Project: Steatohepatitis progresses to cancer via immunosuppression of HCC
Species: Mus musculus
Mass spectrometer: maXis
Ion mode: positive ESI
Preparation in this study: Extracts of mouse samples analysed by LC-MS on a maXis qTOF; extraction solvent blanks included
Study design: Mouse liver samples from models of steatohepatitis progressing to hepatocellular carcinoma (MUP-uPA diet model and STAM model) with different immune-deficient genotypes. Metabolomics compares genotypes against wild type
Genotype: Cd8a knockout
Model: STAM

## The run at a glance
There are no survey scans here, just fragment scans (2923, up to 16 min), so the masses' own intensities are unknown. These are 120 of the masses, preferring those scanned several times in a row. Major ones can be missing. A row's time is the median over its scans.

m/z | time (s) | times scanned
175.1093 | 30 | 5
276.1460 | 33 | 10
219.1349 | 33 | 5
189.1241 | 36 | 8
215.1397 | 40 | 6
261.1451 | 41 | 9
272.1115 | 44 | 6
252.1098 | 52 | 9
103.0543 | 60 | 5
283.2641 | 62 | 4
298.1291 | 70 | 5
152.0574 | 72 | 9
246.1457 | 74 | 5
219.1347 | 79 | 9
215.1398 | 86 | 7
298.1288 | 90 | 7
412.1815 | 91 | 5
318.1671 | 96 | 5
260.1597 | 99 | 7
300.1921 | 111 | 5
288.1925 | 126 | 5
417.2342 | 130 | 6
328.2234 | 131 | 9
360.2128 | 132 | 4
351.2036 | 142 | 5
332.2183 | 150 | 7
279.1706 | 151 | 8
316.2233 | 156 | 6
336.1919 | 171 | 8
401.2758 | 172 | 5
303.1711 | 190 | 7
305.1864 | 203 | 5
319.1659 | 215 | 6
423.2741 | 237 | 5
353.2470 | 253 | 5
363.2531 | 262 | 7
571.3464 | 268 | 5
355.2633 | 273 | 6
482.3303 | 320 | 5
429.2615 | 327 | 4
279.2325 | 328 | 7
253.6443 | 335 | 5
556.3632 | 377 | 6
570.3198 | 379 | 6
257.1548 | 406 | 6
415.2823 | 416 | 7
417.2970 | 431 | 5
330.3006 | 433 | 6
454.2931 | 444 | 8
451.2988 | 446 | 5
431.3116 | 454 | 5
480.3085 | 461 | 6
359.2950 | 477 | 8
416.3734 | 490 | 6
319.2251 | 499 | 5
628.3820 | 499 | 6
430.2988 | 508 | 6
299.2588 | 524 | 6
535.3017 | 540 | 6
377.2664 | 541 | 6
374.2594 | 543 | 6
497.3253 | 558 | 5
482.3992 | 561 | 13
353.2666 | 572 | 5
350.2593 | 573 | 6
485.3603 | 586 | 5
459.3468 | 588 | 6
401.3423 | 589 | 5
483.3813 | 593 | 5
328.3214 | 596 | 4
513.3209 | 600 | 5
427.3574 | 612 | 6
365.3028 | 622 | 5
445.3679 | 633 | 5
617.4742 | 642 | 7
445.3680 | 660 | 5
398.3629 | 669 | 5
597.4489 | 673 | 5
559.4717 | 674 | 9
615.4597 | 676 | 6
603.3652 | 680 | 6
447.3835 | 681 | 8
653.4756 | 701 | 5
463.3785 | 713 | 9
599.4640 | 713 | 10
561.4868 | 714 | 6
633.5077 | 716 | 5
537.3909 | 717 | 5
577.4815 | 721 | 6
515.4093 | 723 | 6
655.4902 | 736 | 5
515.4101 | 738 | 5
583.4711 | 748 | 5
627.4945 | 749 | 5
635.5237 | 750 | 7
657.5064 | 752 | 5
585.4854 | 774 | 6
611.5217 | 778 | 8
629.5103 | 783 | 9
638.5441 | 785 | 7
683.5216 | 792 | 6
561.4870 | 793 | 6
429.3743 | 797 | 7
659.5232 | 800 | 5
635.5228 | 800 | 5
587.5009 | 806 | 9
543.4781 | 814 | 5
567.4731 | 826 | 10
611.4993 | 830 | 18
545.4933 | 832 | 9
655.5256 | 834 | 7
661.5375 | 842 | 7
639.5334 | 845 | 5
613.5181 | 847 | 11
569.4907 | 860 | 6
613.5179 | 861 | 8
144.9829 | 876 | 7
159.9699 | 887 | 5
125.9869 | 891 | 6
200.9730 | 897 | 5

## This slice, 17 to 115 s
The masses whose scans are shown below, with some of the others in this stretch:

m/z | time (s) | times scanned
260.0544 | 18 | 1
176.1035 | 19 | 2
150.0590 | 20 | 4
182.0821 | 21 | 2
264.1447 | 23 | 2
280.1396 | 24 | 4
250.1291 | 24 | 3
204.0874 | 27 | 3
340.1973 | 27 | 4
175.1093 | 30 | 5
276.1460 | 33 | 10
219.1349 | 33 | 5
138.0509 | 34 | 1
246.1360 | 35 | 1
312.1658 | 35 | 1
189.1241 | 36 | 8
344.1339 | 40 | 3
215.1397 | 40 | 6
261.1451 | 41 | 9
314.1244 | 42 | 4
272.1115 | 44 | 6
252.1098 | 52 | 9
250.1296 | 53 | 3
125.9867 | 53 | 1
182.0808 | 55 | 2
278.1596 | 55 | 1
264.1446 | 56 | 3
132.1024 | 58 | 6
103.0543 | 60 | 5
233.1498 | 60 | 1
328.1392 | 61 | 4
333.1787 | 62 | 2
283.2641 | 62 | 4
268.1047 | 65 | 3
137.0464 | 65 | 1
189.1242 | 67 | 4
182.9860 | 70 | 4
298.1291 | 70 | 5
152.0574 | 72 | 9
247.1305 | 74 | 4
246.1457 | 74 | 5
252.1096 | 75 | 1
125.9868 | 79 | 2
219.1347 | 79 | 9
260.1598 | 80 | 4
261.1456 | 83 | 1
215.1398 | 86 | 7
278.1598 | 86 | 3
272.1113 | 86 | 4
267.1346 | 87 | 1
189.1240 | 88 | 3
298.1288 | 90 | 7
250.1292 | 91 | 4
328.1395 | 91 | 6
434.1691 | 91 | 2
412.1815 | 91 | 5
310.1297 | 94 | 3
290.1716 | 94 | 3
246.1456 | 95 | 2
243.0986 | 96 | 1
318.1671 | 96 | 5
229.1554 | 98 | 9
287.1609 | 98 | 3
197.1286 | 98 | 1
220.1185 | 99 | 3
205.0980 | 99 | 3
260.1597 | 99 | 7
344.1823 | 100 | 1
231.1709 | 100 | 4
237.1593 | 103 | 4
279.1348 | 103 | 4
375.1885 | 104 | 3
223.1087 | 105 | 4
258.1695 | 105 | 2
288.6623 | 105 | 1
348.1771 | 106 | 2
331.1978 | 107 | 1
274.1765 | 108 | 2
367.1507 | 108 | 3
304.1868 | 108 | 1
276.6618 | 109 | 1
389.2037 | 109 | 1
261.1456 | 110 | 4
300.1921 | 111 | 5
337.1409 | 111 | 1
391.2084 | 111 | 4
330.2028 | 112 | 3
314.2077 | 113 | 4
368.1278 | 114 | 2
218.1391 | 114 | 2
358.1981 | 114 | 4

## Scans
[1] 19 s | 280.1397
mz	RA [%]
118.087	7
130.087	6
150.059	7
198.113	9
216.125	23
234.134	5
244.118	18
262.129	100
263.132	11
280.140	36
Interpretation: C11H22NO7+; most likely C11H21NO7 as [M+H]+. No structure assigned. Estimated probability 0.99. Likely class: Carboxylic acids and derivatives.
Peak assignments:
- 280.140: C11H22NO7+ (precursor)
- 262.129: C11H20NO6+
- 244.118: C11H18NO5+
- 234.134: C10H20NO5+
- 198.113: C10H16NO3+
- 118.087: C5H12NO2+
Chance of each structure for C11H21NO7 [M+H]+:
- 23% N-(1-Deoxy-1-fructosyl)valine, CC(C)C(NCC1(O)OC(CO)C(O)C1O)C(=O)O
- 12% CC(C)C(NCC(=O)C(O)C(O)C(O)CO)C(=O)O
- 9% N-(1-deoxy-fructopyranos-1-yl)-valine betaine, CC(C)C(NCC1(O)OCC(O)C(O)C1O)C(=O)O
- 7% CC(C)C(NC(C=O)C(O)C(O)C(O)CO)C(=O)O
- 49% something else

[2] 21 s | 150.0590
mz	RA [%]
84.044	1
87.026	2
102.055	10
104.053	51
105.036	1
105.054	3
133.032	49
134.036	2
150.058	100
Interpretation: Methionine, CSCCC(N)C(=O)O; C5H11NO2S, [M+H]+. No standard was run. Estimated probability 0.91. Likely class: Carboxylic acids and derivatives.
Peak assignments:
- 150.058: C5H12NO2S+ (precursor)
- 133.032: C5H9O2S+
- 104.053: C4H10NS+
- 102.055: C4H8NO2+
- 87.026: C4H7S+
Chance of each structure for C5H11NO2S [M+H]+:
- 91% Methionine, CSCCC(N)C(=O)O
- 9% something else

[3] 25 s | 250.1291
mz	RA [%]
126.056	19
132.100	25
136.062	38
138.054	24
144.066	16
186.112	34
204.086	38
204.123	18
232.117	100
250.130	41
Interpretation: C10H20NO6+; most likely C10H19NO6 as [M+H]+. No structure assigned. Estimated probability 0.93.
Peak assignments:
- 250.130: C10H20NO6+ (precursor)
- 232.117: C10H18NO5+
- 204.123: C9H18NO4+
- 204.086: C8H14NO5+
- 186.112: C9H16NO3+
- 138.054: C7H8NO2+
- 126.056: C6H8NO2+
Chance of each structure for C10H19NO6 [M+H]+:
- 23% CC(C)C(NCC(=O)C(O)C(O)CO)C(=O)O
- 9% O=C(O)C1CCCN1CC(O)C(O)C(O)CO
- 4% Conagenin, CC(O)C(C)C(O)C(=O)NC(C)(CO)C(=O)O
- 64% something else

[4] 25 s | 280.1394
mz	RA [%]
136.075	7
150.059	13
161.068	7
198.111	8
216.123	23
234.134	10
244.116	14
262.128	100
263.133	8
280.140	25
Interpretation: C11H22NO7+; most likely C11H21NO7 as [M+H]+. No structure assigned. Estimated probability 0.96.
Peak assignments:
- 280.140: C11H22NO7+ (precursor)
- 262.128: C11H20NO6+
- 234.134: C10H20NO5+
- 216.123: C10H18NO4+
- 198.111: C10H16NO3+
- 136.075: C8H10NO+
Chance of each structure for C11H21NO7 [M+H]+:
- 23% N-(1-Deoxy-1-fructosyl)valine, CC(C)C(NCC1(O)OC(CO)C(O)C1O)C(=O)O
- 12% CC(C)C(NCC(=O)C(O)C(O)C(O)CO)C(=O)O
- 9% N-(1-deoxy-fructopyranos-1-yl)-valine betaine, CC(C)C(NCC1(O)OCC(O)C(O)C1O)C(=O)O
- 7% CC(C)C(NC(C=O)C(O)C(O)C(O)CO)C(=O)O
- 49% something else

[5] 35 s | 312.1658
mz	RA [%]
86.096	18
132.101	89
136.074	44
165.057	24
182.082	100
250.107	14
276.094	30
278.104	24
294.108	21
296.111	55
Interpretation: Ion formula probably C12H26NO8+. Another ion of the same compound would help confirm this.

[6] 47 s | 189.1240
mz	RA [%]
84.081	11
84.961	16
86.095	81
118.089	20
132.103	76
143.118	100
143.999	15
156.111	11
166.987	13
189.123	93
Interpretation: C8H17N2O3+; most likely C8H16N2O3 as [M+H]+. No structure assigned. Estimated probability 0.92. Likely class: Carboxylic acids and derivatives.
Peak assignments:
- 189.123: C8H17N2O3+ (precursor)
- 143.118: C7H15N2O+
- 86.095: C5H12N+
- 84.081: C5H10N+
Chance of each structure for C8H16N2O3 [M+H]+:
- 35% Gly-Leu, CC(C)CC(NC(=O)CN)C(=O)O
- 7% 3-methyl-2-(methylcarbamoylamino)pentanoic acid, CCC(C)C(NC(=O)NC)C(=O)O
- 5% 2-[(2-aminoacetyl)amino]-3,3-dimethylbutanoic acid, CC(C)(C)C(NC(=O)CN)C(=O)O
- 53% something else

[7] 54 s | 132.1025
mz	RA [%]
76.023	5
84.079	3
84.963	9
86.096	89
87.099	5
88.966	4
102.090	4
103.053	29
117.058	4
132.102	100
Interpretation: Ion formula C6H14NO2+; adduct and structure open. Possibly formed in the source. Estimated probability 1.00.
Peak assignments:
- 132.102: C6H14NO2+ (precursor)
- 86.096: C5H12N+

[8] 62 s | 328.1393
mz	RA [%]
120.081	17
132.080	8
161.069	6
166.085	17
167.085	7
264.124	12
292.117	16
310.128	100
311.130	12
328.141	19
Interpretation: C15H22NO7+; most likely C15H21NO7 as [M+H]+. No structure assigned. Estimated probability 0.94. Likely class: Carboxylic acids and derivatives.
Peak assignments:
- 328.141: C15H22NO7+ (precursor)
- 310.128: C15H20NO6+
- 292.117: C15H18NO5+
- 264.124: C14H18NO4+
- 167.085: C13H11+
- 166.085: C9H12NO2+
- 132.080: C9H10N+
- 120.081: C8H10N+

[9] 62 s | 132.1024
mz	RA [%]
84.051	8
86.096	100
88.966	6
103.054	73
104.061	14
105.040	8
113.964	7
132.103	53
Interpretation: Ion formula C6H14NO2+; adduct and structure open. Possibly formed in the source. Estimated probability 1.00.
Peak assignments:
- 132.103: C6H14NO2+ (precursor)
- 86.096: C5H12N+

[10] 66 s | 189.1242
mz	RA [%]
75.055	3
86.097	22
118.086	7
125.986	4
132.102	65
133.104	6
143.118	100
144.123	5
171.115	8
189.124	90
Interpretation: C8H17N2O3+; most likely C8H16N2O3 as [M+H]+. No structure assigned. Estimated probability 0.98.
Peak assignments:
- 189.124: C8H17N2O3+ (precursor)
- 143.118: C7H15N2O+
- 132.102: C6H14NO2+
- 118.086: C5H12NO2+
- 86.097: C5H12N+
Chance of each structure for C8H16N2O3 [M+H]+:
- 17% Gly-Ile, CCC(C)C(NC(=O)CN)C(=O)O
- 83% something else

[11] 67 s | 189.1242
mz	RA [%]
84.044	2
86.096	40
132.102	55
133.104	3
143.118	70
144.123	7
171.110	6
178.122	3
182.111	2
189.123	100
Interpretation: Ion formula C8H17N2O3+; adduct and structure open. Estimated probability 1.00.
Peak assignments:
- 189.123: C8H17N2O3+ (precursor)
- 143.118: C7H15N2O+
- 132.102: C6H14NO2+
- 86.096: C5H12N+

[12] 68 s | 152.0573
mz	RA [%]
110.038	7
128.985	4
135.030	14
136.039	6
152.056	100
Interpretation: Ion formula C5H6N5O+; adduct and structure open. Estimated probability 0.92.
Peak assignments:
- 152.056: C5H6N5O+ (precursor)
- 136.039: C5H4N4O+•
- 135.030: C5H3N4O+

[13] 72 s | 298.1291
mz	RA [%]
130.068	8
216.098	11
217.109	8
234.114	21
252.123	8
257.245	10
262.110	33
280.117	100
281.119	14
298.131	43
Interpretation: Ion formula C14H20NO6+; adduct and structure open. Estimated probability 0.90.
Peak assignments:
- 298.131: C14H20NO6+ (precursor)
- 280.117: C14H18NO5+
- 252.123: C13H18NO4+

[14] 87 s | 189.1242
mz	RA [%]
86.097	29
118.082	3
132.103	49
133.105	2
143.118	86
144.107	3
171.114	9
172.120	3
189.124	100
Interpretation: Ion formula C8H17N2O3+; adduct and structure open. Estimated probability 1.00.
Peak assignments:
- 189.124: C8H17N2O3+ (precursor)
- 143.118: C7H15N2O+
- 86.097: C5H12N+

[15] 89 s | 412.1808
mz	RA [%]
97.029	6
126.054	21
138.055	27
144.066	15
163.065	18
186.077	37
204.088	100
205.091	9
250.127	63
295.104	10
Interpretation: Ion formula C16H30NO11+; adduct and structure open. This scan alone may not settle the call.

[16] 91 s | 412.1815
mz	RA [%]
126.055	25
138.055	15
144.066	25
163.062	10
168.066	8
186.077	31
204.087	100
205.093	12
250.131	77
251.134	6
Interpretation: C16H30NO11+; most likely C16H29NO11 as [M+H]+. No structure assigned. Estimated probability 0.97. Likely class: Organooxygen compounds.
Peak assignments:
- 204.087: C8H14NO5+
- 186.077: C8H12NO4+
- 168.066: C8H10NO3+
- 163.062: C9H9NO2+•
- 144.066: C6H10NO3+
- 138.055: C7H8NO2+
- 126.055: C6H8NO2+
Chance of each structure for C16H29NO11 [M+H]+:
- 16% CCOC1OC(CO)C(O)C(OC2OC(CO)C(O)C(O)C2O)C1NC(C)=O (in silico)
- 3% CCOC1OC(CO)C(O)C(OC2OC(CO)C(O)C(O)C2NC(C)=O)C1O
- 81% something else

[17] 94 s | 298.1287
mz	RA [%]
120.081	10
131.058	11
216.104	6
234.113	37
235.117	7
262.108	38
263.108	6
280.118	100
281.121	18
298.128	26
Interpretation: C14H20NO6+; most likely C14H19NO6 as [M+H]+. No structure assigned. Estimated probability 0.95. Likely class: Carboxylic acids and derivatives.
Peak assignments:
- 280.118: C14H18NO5+
- 262.108: C14H16NO4+
- 234.113: C13H16NO3+
- 120.081: C8H10N+
Chance of each structure for C14H19NO6 [M+H]+:
- 24% O=C(O)C(Cc1ccccc1)NCC1(O)OCC(O)C1O
- 19% O=C(O)C(Cc1ccccc1)NCC(=O)C(O)C(O)CO
- 57% something else

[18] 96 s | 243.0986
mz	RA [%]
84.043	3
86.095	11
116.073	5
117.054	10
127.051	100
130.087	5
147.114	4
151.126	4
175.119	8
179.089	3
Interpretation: C10H15N2O5+; most likely C10H14N2O5 as [M+H]+. No structure assigned. This scan alone may not settle the call. Estimated probability 0.84.
Peak assignments:
- 127.051: C5H7N2O2+
- 117.054: C5H9O3+
- 86.095: C5H12N+
Chance of each structure for C10H14N2O5 [M+H]+:
- 6% Thymidine, Cc1cn(C2CC(O)C(CO)O2)c(=O)[nH]c1=O
- 5% 5-Methyl-3-deoxyuridine, Cc1cn(C2OC(CO)CC2O)c(=O)[nH]c1=O
- 3% Cc1cn2c(nc1=O)OCC(O)C(CO)OC2
- 86% something else

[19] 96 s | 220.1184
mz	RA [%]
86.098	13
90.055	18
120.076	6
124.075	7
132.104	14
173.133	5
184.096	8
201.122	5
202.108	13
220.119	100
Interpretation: Tentatively pantothenic acid, CC(C)(CO)C(O)C(=O)NCCC(=O)O (C9H17NO5, [M+H]+).

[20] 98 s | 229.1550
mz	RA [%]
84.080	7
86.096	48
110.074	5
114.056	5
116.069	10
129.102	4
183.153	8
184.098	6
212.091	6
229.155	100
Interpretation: C11H21N2O3+; most likely C11H20N2O3 as [M+H]+. No structure assigned. Estimated probability 0.84.
Peak assignments:
- 229.155: C11H21N2O3+ (precursor)
- 129.102: C6H13N2O+
- 86.096: C5H12N+
- 84.080: C5H10N+

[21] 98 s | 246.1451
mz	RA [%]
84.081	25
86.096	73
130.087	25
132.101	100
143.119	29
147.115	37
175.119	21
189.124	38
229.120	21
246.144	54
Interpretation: C10H20N3O4+; most likely C10H19N3O4 as [M+H]+. No structure assigned. Estimated probability 0.87.
Peak assignments:
- 246.144: C10H20N3O4+ (precursor)
- 189.124: C8H17N2O3+
- 143.119: C7H15N2O+
- 132.101: C6H14NO2+
- 130.087: C6H12NO2+
- 86.096: C5H12N+
- 84.081: C5H10N+
Chance of each structure for C10H19N3O4 [M+H]+:
- 16% Gly-Gly-Ile, CCC(C)C(NC(=O)CNC(=O)CN)C(=O)O
- 8% Gly-Gly-Leu, CC(C)CC(NC(=O)CNC(=O)CN)C(=O)O
- 76% something else

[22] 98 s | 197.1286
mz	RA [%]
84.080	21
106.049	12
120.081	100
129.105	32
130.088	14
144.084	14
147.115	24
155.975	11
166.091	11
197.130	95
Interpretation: Fragments with one fitting formula: 120.081 C8H10N+, 84.080 C5H10N+. No formula scored well. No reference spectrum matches.

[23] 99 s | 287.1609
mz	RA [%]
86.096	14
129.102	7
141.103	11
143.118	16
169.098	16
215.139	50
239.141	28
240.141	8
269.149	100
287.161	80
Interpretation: Neutral losses: H2O to 269.149, C6H10O4 to 141.103. Fragments with one fitting formula: 143.118 C7H15N2O+, 129.102 C6H13N2O+, 86.096 C5H12N+. Tentative formulas, best first: C13H23N2O5+ 0.42. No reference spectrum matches.

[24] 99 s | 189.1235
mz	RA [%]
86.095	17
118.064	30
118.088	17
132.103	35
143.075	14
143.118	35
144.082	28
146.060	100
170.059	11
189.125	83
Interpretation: Ion formula C8H17N2O3+; adduct and structure open. This scan alone may not settle the call.

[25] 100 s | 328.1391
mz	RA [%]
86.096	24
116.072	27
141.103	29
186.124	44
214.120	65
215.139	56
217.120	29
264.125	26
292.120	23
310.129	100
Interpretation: Ion formula C15H22NO7+; adduct and structure open. This scan alone may not settle the call.

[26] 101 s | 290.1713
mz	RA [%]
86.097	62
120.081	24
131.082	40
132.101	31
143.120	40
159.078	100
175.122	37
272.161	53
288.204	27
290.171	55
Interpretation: Ion formula probably C12H24N3O5+. Estimated probability 0.59.
Peak assignments:
- 290.171: C12H24N3O5+ (precursor)
- 272.161: C12H22N3O4+
- 175.122: C11H15N2+
- 159.078: C9H9N3+•
- 132.101: C6H14NO2+
- 131.082: C5H11N2O2+
- 120.081: C8H10N+
- 86.097: C5H12N+

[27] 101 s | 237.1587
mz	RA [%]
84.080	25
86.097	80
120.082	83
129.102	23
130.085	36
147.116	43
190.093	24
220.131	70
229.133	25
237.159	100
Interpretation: Ion formula C13H21N2O2+; adduct and structure open. This scan alone may not settle the call.

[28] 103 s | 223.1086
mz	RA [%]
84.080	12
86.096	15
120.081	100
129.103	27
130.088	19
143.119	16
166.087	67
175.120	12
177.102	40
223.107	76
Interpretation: Ion formula C11H15N2O3+; adduct and structure open. This scan alone may not settle the call.

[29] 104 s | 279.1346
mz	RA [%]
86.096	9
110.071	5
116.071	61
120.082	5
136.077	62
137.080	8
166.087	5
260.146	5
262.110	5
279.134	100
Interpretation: Ion formula C14H19N2O4+; adduct and structure open. Estimated probability 0.98. Likely class: Carboxylic acids and derivatives. This scan alone may not settle the call.
Peak assignments:
- 279.134: C14H19N2O4+ (precursor)
- 166.087: C9H12NO2+
- 116.071: C5H10NO2+
- 86.096: C5H12N+

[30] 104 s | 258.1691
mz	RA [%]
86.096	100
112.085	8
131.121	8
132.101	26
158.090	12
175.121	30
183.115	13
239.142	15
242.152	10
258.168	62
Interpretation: Fragments with one fitting formula: 86.096 C5H12N+. Tentative formulas, best first: C13H24NO4+ 0.09. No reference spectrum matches.

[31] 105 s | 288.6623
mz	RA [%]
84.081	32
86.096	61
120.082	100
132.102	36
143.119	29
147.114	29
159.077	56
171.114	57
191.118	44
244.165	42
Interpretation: Fragments with one fitting formula: 86.096 C5H12N+, 84.081 C5H10N+. No formula scored well. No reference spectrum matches.

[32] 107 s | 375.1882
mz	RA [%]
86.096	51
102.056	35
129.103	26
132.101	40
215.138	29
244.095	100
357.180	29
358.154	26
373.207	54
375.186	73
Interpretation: C15H27N4O7+; most likely C15H26N4O7 as [M+H]+. No structure assigned. This scan alone may not settle the call. Estimated probability 0.90.
Peak assignments:
- 375.186: C15H27N4O7+ (precursor)
- 244.095: C12H12N4O2+•
- 215.138: C10H19N2O3+
- 132.101: C6H14NO2+
- 129.103: C6H13N2O+
- 102.056: C4H8NO2+
- 86.096: C5H12N+

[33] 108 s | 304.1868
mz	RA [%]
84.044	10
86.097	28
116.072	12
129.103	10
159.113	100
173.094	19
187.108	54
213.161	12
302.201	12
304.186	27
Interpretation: C13H26N3O5+; most likely C13H25N3O5 as [M+H]+. No structure assigned. This scan alone may not settle the call. Estimated probability 0.87.
Peak assignments:
- 304.186: C13H26N3O5+ (precursor)
- 187.108: C8H15N2O3+
- 173.094: C10H11N3+•
- 159.113: C7H15N2O2+
- 86.097: C5H12N+
- 84.044: C4H6NO+

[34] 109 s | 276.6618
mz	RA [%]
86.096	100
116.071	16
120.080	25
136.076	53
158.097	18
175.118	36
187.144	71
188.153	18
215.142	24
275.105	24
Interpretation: No formula scored well. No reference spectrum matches.

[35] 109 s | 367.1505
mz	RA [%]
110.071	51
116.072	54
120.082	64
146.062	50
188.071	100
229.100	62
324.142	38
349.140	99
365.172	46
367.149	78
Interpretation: Ion formula probably C17H23N2O7+. This scan alone may not settle the call.

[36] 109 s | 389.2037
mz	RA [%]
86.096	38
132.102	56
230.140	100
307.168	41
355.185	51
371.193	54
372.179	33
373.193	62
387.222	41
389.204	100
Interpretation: Ion formula C16H29N4O7+; adduct and structure open. This scan alone may not settle the call.

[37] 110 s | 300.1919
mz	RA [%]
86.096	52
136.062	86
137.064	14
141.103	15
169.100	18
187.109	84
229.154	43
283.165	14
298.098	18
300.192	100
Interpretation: C14H26N3O4+; most likely C14H25N3O4 as [M+H]+. No structure assigned. Estimated probability 0.71.
Peak assignments:
- 300.192: C14H26N3O4+ (precursor)
- 283.165: C14H23N2O4+
- 229.154: C11H21N2O3+
- 141.103: C7H13N2O+
- 136.062: C7H8N2O+•
- 86.096: C5H12N+
Chance of each structure for C14H25N3O4 [M+H]+:
- 15% Leu-Pro-Ala, CC(C)CC(N)C(=O)N1CCCC1C(=O)NC(C)C(=O)O
- 11% Ile-Pro-Ala, CCC(C)C(N)C(=O)N1CCCC1C(=O)NC(C)C(=O)O
- 3% CC(C)CC1NC(=O)C(CCCN)NC(=O)C(C)OC1=O (in silico)
- 71% something else

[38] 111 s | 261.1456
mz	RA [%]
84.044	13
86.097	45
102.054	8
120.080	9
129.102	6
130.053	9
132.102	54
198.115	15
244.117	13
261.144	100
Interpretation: Level 3: C11H20N2O5 | [M+H]+ | gamma-Glutamylleucine or isomer | CC(C)CC(NC(=O)CCC(N)C(=O)O)C(=O)O.
Peak assignments:
- 261.144: C11H21N2O5+ (precursor)
- 132.102: C6H14NO2+
- 130.053: C8H6N2+•
- 102.054: C4H8NO2+
- 86.097: C5H12N+
- 84.044: C4H6NO+

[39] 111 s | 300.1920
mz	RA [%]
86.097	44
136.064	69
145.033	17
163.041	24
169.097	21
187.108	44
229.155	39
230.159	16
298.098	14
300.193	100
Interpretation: C14H26N3O4+; most likely C14H25N3O4 as [M+H]+. No structure assigned. This scan alone may not settle the call. Estimated probability 0.92.
Peak assignments:
- 300.193: C14H26N3O4+ (precursor)
- 229.155: C11H21N2O3+
- 187.108: C8H15N2O3+
- 169.097: C8H13N2O2+
- 136.064: C7H8N2O+•
- 86.097: C5H12N+
Chance of each structure for C14H25N3O4 [M+H]+:
- 9% Ala-Pro-Ile, CCC(C)C(NC(=O)C1CCCN1C(=O)C(C)N)C(=O)O
- 4% Ala-Pro-Leu, CC(C)CC(NC(=O)C1CCCN1C(=O)C(C)N)C(=O)O
- 87% something else

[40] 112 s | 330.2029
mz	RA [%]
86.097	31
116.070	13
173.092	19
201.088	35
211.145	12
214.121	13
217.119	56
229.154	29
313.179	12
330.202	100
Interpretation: C15H28N3O5+; most likely C15H27N3O5 as [M+H]+. No structure assigned. Estimated probability 0.88.
Peak assignments:
- 330.202: C15H28N3O5+ (precursor)
- 229.154: C11H21N2O3+
- 173.092: C7H13N2O3+
- 116.070: C5H10NO2+
- 86.097: C5H12N+

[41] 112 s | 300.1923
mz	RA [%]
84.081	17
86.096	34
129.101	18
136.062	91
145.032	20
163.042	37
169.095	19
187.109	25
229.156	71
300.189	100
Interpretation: Fragments with one fitting formula: 84.081 C5H10N+. No formula scored well. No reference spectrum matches.

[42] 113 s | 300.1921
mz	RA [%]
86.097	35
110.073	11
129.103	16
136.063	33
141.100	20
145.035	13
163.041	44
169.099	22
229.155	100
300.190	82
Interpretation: C14H26N3O4+; most likely C14H25N3O4 as [M+H]+. No structure assigned. Estimated probability 0.95.
Peak assignments:
- 300.190: C14H26N3O4+ (precursor)
- 229.155: C11H21N2O3+
- 136.063: C7H8N2O+•
- 129.103: C6H13N2O+
- 86.097: C5H12N+
Chance of each structure for C14H25N3O4 [M+H]+:
- 10% Ala-Pro-Ile, CCC(C)C(NC(=O)C1CCCN1C(=O)C(C)N)C(=O)O
- 5% Ala-Pro-Leu, CC(C)CC(NC(=O)C1CCCN1C(=O)C(C)N)C(=O)O
- 85% something else

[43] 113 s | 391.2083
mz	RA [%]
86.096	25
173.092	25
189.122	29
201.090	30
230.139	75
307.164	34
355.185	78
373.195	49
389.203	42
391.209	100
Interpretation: Fragments with one fitting formula: 86.096 C5H12N+. Tentative formulas, best first: C17H31N2O8+ 0.43. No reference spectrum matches.

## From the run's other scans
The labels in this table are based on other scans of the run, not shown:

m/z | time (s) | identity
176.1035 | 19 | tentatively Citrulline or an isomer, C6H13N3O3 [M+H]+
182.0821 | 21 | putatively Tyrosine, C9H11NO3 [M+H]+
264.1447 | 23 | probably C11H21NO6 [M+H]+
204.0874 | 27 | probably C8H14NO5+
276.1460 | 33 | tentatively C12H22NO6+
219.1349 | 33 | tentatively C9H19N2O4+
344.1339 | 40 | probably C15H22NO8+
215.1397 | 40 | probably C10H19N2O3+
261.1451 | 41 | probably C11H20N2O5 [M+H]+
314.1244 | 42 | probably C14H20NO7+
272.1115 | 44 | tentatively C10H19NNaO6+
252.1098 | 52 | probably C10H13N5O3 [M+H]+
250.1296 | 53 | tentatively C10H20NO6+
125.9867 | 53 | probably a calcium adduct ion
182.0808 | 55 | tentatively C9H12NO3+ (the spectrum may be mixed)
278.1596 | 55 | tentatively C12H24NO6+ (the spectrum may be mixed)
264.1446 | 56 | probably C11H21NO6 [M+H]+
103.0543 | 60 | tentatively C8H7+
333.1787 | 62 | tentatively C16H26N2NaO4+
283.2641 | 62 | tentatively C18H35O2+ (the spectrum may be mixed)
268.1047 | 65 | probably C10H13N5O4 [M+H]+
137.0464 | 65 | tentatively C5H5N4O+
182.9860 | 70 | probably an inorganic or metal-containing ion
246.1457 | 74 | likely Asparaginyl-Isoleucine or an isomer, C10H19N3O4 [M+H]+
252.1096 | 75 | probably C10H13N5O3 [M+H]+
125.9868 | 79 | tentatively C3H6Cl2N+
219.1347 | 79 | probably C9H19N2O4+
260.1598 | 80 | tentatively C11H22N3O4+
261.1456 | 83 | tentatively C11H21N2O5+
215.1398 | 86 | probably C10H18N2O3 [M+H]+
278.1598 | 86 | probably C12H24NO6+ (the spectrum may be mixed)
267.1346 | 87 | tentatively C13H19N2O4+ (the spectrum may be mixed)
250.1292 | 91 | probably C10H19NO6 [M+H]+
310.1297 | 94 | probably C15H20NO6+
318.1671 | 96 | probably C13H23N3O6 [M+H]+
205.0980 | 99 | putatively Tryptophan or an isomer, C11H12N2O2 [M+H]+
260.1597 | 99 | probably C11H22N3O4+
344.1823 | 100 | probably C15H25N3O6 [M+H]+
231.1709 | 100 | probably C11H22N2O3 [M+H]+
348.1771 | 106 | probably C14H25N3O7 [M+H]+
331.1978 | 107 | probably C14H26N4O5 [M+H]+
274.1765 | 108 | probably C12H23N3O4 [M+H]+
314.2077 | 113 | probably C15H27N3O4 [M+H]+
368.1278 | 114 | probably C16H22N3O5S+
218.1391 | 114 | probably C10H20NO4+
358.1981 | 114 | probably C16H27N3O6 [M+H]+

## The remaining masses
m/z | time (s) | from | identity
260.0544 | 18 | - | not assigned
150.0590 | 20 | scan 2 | Methionine, C5H11NO2S [M+H]+
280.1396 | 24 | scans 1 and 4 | probably C11H21NO7 [M+H]+
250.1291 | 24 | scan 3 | probably C10H19NO6 [M+H]+
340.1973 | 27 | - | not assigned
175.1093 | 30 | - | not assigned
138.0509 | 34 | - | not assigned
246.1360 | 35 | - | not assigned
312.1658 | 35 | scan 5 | tentatively C12H26NO8+
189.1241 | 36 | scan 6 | probably C8H16N2O3 [M+H]+
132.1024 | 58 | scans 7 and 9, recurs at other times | C6H14NO2+ (perhaps background, or a peak's tail)
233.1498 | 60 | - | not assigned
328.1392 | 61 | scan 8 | probably C15H21NO7 [M+H]+
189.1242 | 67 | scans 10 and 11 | probably C8H16N2O3 [M+H]+
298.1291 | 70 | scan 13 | C14H20NO6+
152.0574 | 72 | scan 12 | C5H6N5O+
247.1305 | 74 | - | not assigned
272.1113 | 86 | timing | probably [M+Na]+ of the molecule that gives 250.1292 (C10H19NO6)
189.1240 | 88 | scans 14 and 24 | C8H17N2O3+
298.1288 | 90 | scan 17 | probably C14H19NO6 [M+H]+
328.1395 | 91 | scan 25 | probably C15H22NO7+
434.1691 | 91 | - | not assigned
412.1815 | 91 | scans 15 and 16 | probably C16H29NO11 [M+H]+
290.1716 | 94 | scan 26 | tentatively C12H24N3O5+
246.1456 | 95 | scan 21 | probably C10H19N3O4 [M+H]+
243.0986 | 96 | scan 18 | probably C10H14N2O5 [M+H]+
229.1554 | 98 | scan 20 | probably C11H20N2O3 [M+H]+
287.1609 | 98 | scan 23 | not assigned
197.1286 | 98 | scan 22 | not assigned
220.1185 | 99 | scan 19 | tentatively pantothenic acid, C9H17NO5 [M+H]+
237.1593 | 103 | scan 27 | probably C13H21N2O2+
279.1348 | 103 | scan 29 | probably C14H19N2O4+
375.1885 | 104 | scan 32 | probably C15H26N4O7 [M+H]+
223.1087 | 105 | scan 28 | probably C11H15N2O3+
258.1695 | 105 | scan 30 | not assigned
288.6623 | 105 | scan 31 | not assigned
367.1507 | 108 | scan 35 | tentatively C17H23N2O7+
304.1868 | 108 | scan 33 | probably C13H25N3O5 [M+H]+
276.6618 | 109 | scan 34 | not assigned
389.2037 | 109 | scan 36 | probably C16H29N4O7+
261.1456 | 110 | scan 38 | tentatively gamma-Glutamylleucine or an isomer, C11H20N2O5 [M+H]+
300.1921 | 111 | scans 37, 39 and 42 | probably C14H25N3O4 [M+H]+
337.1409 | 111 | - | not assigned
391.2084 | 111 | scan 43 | not assigned
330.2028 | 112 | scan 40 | probably C15H27N3O5 [M+H]+

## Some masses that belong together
- At 91 s, 2 masses probably come from one molecule, C10H19NO6: 250.1292 [M+H]+ and 272.1113 [M+Na]+.